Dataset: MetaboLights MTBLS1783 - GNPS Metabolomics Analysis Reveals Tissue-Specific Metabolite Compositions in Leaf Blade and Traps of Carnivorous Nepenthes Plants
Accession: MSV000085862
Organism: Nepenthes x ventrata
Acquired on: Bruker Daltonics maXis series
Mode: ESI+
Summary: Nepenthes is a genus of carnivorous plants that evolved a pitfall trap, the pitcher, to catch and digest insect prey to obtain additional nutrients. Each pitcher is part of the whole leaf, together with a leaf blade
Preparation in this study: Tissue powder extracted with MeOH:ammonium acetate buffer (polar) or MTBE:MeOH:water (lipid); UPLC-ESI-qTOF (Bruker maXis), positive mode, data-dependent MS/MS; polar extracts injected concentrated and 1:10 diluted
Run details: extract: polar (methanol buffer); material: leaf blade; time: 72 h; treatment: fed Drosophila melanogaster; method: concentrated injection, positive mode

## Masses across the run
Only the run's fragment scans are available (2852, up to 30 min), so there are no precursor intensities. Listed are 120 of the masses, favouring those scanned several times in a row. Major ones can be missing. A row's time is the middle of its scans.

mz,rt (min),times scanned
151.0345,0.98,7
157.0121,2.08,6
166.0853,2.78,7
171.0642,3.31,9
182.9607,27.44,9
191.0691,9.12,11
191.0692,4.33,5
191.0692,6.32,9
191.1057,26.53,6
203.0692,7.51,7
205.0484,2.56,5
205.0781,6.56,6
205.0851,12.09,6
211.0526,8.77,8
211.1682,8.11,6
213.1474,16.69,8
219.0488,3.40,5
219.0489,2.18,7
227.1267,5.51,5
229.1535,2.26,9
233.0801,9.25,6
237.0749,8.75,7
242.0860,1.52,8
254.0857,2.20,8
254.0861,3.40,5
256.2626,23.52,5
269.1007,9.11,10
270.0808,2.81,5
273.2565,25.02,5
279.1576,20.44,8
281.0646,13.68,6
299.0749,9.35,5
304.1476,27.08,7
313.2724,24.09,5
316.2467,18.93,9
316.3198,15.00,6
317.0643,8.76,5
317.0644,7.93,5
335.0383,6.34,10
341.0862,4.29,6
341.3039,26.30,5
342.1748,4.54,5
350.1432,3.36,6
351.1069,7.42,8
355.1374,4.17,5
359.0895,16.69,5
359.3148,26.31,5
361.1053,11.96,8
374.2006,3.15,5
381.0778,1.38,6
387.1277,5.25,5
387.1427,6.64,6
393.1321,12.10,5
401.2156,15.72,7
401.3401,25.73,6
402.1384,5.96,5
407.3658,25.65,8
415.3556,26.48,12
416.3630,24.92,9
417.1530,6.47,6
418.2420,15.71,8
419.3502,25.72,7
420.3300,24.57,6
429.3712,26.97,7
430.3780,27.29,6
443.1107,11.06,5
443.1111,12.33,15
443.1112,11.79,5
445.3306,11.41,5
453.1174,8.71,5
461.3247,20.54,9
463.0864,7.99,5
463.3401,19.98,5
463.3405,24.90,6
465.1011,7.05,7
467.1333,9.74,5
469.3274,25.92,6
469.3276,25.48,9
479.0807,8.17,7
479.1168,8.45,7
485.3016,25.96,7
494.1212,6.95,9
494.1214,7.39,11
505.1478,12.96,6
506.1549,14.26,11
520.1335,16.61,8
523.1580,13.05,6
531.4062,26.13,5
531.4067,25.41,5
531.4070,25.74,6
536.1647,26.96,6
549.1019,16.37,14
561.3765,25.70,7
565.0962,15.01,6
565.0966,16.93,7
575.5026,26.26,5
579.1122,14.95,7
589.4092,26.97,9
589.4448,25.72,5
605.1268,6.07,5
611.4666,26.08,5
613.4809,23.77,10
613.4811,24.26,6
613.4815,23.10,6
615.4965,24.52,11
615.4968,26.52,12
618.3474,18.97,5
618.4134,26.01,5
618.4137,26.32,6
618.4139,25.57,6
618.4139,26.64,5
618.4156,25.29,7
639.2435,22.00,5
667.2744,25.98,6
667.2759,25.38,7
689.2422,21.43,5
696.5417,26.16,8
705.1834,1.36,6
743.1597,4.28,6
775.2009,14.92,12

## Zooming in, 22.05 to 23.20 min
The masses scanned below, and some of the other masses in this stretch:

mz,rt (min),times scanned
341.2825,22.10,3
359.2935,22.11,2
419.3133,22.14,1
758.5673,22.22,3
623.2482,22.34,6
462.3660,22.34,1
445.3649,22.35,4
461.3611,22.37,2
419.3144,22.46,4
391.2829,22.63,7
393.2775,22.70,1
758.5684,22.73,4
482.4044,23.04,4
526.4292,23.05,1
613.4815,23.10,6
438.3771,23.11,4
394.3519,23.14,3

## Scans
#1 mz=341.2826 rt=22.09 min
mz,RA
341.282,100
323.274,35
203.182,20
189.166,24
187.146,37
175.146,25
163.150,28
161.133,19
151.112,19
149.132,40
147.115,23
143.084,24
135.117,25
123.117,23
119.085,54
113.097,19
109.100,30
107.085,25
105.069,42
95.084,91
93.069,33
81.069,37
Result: Composition C24H37O+; not identified further. Likely class: Steroids and steroid derivatives.
Peak assignments:
341.282: precursor
323.274: C24H35+ (loss of H2O)
161.133: C12H17+
151.112: C10H15O+
149.132: C11H17+
143.084: C11H11+
135.117: C10H15+
123.117: C9H15+
119.085: C9H11+
109.100: C8H13+
107.085: C8H11+
105.069: C8H9+
95.084: C7H11+
93.069: C7H9+
81.069: C6H9+

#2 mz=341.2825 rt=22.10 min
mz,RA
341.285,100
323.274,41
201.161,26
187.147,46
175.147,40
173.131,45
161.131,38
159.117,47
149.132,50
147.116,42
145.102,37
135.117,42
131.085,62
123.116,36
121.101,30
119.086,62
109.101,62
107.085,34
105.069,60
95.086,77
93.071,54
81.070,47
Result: Composition C24H37O+; not identified further.
Peak assignments:
341.285: precursor
323.274: C24H35+ (loss of H2O)
187.147: C14H19+
175.147: C13H19+
173.131: C13H17+
161.131: C12H17+
159.117: C12H15+
149.132: C11H17+
147.116: C11H15+
135.117: C10H15+
131.085: C10H11+
123.116: C9H15+
121.101: C9H13+
119.086: C9H11+
109.101: C8H13+
107.085: C8H11+
95.086: C7H11+
81.070: C6H9+

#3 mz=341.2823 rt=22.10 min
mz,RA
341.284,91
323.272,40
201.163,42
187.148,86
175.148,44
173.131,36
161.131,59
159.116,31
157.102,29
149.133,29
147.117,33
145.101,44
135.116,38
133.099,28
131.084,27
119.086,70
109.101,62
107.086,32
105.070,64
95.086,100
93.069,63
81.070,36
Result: Composition C24H37O+; not identified further.
Peak assignments:
341.284: precursor
323.272: C24H35+ (loss of H2O)
201.163: C15H21+
187.148: C14H19+
175.148: C13H19+
159.116: C12H15+
147.117: C11H15+
145.101: C11H13+
135.116: C10H15+
131.084: C10H11+
119.086: C9H11+
109.101: C8H13+
107.086: C8H11+
105.070: C8H9+
95.086: C7H11+
93.069: C7H9+
81.070: C6H9+

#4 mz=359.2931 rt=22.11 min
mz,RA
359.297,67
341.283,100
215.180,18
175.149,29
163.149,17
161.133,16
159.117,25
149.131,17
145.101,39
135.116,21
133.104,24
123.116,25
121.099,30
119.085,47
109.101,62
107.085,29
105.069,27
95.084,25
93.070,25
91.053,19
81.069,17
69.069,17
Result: Neutral losses: H2O to 341.283. Formula candidates: C24H39O2+ 0.95. If C24H39O2+: assigned product ions: 341.283 C24H37O+, 163.149 C12H19+, 159.117 C12H15+, 145.101 C11H13+, 135.116 C10H15+, 123.116 C9H15+, 119.085 C9H11+, 109.101 C8H13+, 107.085 C8H11+, 105.069 C8H9+, 95.084 C7H11+, 93.070 C7H9+, 91.053 C7H7+, 81.069 C6H9+, 69.069 C5H9+.

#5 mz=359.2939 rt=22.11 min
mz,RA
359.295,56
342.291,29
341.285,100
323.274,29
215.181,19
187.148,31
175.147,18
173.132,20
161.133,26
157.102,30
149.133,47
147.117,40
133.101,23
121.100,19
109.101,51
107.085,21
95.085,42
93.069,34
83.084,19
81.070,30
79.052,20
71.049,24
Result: Composition C24H39O2+; not identified further.
Candidates, with the chance of each:
CC(CCCO)C1CCC2=C3CCC4CC(O)CCC4(C)C3CC(O)C21C as [M+H-H2O]+ (0.17)
5beta-Cholane-3alpha,7alpha,12alpha,24-tetrol, CC(CCCO)C1CCC2C3C(O)CC4CC(O)CCC4(C)C3CC(O)C12C as [M+H-2H2O]+ (0.07)
other (0.76)
Peak assignments:
359.295: precursor
341.285: C24H37O+ (loss of H2O)
323.274: C24H35+ (loss of 2 H2O)
187.148: C14H19+
175.147: C13H19+
173.132: C13H17+
149.133: C11H17+
147.117: C11H15+
133.101: C10H13+
121.100: C9H13+
109.101: C8H13+
107.085: C8H11+
95.085: C7H11+
93.069: C7H9+
83.084: C6H11+
81.070: C6H9+
71.049: C4H7O+

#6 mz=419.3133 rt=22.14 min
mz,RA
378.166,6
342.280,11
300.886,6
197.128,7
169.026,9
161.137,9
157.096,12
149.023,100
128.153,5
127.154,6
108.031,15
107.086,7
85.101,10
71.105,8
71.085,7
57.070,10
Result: Ion C26H43O4+, likely [M+H]+ of C26H42O4; structure open.
Candidates for C26H42O4 [M+H]+, with the chance of each:
Diisononyl phthalate, CC(C)CCCCCCOC(=O)c1ccccc1C(=O)OCCCCCCC(C)C (0.22)
Octyl decyl phthalate, CCCCCCCCCCOC(=O)c1ccccc1C(=O)OCCCCCCCC (0.05)
bis(2-ethylheptyl) benzene-1,2-dicarboxylate, CCCCCC(CC)COC(=O)c1ccccc1C(=O)OCC(CC)CCCCC (0.03)
other (0.70)
Peak assignments:
149.023: C8H5O3+
107.086: C8H11+
85.101: C6H13+
71.085: C5H11+
57.070: C4H9+

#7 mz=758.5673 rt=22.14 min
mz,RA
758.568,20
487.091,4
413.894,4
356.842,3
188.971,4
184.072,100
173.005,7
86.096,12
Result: Fragments are those of a phosphatidylcholine. Mass fits PC 34:2, C42H80NO8P, as [M+H]+.
Peak assignments:
758.568: precursor
184.072: C5H15NO4P+
86.096: C5H12N+

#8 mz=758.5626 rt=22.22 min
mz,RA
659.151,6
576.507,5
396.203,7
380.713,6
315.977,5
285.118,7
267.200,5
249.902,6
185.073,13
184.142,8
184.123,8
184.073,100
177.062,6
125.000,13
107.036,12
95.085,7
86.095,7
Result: [M+H]+ of PC 34:2, C42H80NO8P (rule-based lipid annotation).
Peak assignments:
576.507: C33H71NO4P+
184.073: C5H15NO4P+
125.000: C2H6O4P+
107.036: C6H5NO+•
95.085: C7H11+

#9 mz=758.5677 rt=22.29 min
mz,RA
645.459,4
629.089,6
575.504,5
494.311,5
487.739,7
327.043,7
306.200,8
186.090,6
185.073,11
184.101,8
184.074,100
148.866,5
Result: Lipid: PC 34:2 (C42H80NO8P, [M+H]+).
Peak assignments:
645.459: C39H66O5P+
575.504: C37H67O4+
186.090: C12H12NO+
184.074: C5H15NO4P+

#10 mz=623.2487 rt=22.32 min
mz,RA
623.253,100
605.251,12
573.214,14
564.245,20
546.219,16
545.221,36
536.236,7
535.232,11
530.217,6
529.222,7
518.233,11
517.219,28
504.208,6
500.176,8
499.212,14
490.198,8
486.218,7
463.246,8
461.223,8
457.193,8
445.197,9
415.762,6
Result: Ion formula probably C35H35N4O7+.
Peak assignments:
623.253: precursor
573.214: C34H29N4O5+
564.245: C34H34N3O5+ (loss of CHNO2)
546.219: C30H32N3O7+ (loss of C5H3N)
535.232: C32H31N4O4+ (loss of C3H4O3)
530.217: C31H32NO7+ (loss of C4H3N3)
518.233: C34H32NO4+
486.218: C32H28N3O2+
461.223: C31H29N2O2+
457.193: C24H29N2O7+

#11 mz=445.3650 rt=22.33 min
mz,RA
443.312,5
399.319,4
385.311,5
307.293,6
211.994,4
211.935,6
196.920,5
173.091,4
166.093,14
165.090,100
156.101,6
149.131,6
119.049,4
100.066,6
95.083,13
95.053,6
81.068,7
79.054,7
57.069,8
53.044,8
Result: Ion formula probably C29H49O3+.

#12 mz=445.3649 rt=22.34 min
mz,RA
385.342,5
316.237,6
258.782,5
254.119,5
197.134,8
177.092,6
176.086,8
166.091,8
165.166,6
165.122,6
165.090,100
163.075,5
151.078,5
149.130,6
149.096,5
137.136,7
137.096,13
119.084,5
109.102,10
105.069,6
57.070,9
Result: Composition C29H49O3+; not identified further. A better scan would help confirm this.
Peak assignments:
165.090: C10H13O2+
163.075: C10H11O2+
149.096: C10H13O+
137.096: C9H13O+
109.102: C8H13+
57.070: C4H9+

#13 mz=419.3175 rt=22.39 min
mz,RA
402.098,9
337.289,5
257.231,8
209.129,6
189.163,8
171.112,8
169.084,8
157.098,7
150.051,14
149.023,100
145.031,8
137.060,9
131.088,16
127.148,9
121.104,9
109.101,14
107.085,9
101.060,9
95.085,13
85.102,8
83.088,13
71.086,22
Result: Low-mass fragments fit 137.060 C8H9O2+, 127.148 C9H19+, 109.101 C8H13+, 107.085 C8H11+, 101.060 C5H9O2+, 95.085 C7H11+, 85.102 C6H13+, 71.086 C5H11+. Formula candidates: C23H47O4S+ 0.21.

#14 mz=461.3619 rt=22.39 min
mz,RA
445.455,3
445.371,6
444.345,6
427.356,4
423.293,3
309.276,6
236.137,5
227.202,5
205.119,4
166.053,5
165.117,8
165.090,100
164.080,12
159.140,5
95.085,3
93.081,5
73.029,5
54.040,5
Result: Ion formula probably C29H49O4+.
Candidates for C29H48O4 [M+H]+, with the chance of each:
13'-carboxy-alpha-tocopherol, Cc1c(C)c2c(c(C)c1O)CCC(C)(CCCC(C)CCCC(C)CCCC(C)C(=O)O)O2 (0.36)
other (0.64)
Peak assignments:
309.276: C20H37O2+
165.090: C10H13O2+
73.029: C3H5O2+

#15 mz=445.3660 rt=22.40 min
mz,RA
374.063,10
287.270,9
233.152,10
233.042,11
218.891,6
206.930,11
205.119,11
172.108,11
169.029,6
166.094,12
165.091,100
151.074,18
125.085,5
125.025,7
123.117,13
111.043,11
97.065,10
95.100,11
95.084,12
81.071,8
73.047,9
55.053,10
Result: Ion formula probably C29H49O3+.
Peak assignments:
233.152: C15H21O2+
165.091: C10H13O2+
151.074: C9H11O2+
123.117: C9H15+
111.043: C6H7O2+
97.065: C6H9O+
81.071: C6H9+
55.053: C4H7+

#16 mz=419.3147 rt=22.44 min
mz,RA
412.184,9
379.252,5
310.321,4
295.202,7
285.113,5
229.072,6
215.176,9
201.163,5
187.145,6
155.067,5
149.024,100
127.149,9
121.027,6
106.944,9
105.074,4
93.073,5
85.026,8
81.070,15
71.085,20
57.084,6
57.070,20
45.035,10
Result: Ion C26H43O4+, likely [M+H]+ of C26H42O4; structure open.

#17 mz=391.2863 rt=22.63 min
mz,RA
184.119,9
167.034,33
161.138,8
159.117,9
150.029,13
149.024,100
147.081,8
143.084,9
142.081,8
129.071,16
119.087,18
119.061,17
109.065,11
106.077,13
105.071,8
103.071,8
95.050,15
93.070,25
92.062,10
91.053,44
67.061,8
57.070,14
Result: Low-mass fragments fit 159.117 C12H15+, 143.084 C11H11+, 109.065 C7H9O+, 95.050 C6H7O+, 93.070 C7H9+, 57.070 C4H9+.

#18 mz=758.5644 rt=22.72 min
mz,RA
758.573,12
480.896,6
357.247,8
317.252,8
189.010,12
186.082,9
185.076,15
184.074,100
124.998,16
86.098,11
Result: phosphatidylcholine; PC 34:2; C42H80NO8P; [M+H]+.
Peak assignments:
758.573: precursor
184.074: C5H15NO4P+

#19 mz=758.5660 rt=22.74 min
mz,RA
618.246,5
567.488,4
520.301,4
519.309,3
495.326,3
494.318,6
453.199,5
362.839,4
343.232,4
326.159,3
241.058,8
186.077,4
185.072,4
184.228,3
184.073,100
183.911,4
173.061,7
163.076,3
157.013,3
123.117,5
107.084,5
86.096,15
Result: Level 3: PC 34:2 | C42H80NO8P | [M+H]+. Only the total of carbons and double bonds is known.
Peak assignments:
520.301: C25H47NO8P+
184.073: C5H15NO4P+
123.117: C9H15+
107.084: C8H11+
86.096: C5H12N+

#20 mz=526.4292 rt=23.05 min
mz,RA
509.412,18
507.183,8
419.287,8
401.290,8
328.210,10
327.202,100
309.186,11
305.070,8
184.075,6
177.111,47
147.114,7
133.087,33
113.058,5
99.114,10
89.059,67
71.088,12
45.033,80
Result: Composition C27H60NO8+; not identified further.
Peak assignments:
327.202: C14H31O8+
45.033: C2H5O+

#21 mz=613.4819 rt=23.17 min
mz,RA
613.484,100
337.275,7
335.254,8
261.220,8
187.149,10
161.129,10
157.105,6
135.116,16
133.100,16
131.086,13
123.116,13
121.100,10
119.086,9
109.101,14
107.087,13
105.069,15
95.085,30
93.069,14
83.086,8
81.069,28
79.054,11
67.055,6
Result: Ion C39H65O5+, likely [M+H]+ of C39H64O5; structure open.
Peak assignments:
613.484: precursor
261.220: C18H29O+
135.116: C10H15+
131.086: C10H11+
123.116: C9H15+
121.100: C9H13+
119.086: C9H11+
109.101: C8H13+
105.069: C8H9+
95.085: C7H11+
93.069: C7H9+
81.069: C6H9+
79.054: C6H7+
67.055: C5H7+

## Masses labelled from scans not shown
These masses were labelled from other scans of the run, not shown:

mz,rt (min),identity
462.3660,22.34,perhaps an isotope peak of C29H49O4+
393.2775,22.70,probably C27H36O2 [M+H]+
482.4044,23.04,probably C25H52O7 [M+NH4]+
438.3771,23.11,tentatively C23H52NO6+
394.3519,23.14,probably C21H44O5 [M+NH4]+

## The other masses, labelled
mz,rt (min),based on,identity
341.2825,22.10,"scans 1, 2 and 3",C24H37O+
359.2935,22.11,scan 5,C24H39O2+
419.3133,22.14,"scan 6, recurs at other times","probably C26H42O4 [M+H]+ (perhaps background, or a peak's tail)"
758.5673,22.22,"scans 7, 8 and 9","PC 34:2, C42H80NO8P [M+H]+"
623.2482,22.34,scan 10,tentatively C35H35N4O7+
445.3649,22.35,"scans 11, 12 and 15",tentatively C29H49O3+
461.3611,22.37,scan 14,tentatively C29H49O4+
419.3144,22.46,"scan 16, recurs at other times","probably C26H42O4 [M+H]+ (perhaps background, or a peak's tail)"
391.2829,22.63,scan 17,unknown
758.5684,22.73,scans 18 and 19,"PC 34:2, C42H80NO8P [M+H]+"
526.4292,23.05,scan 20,C27H60NO8+
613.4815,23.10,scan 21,probably C39H64O5 [M+H]+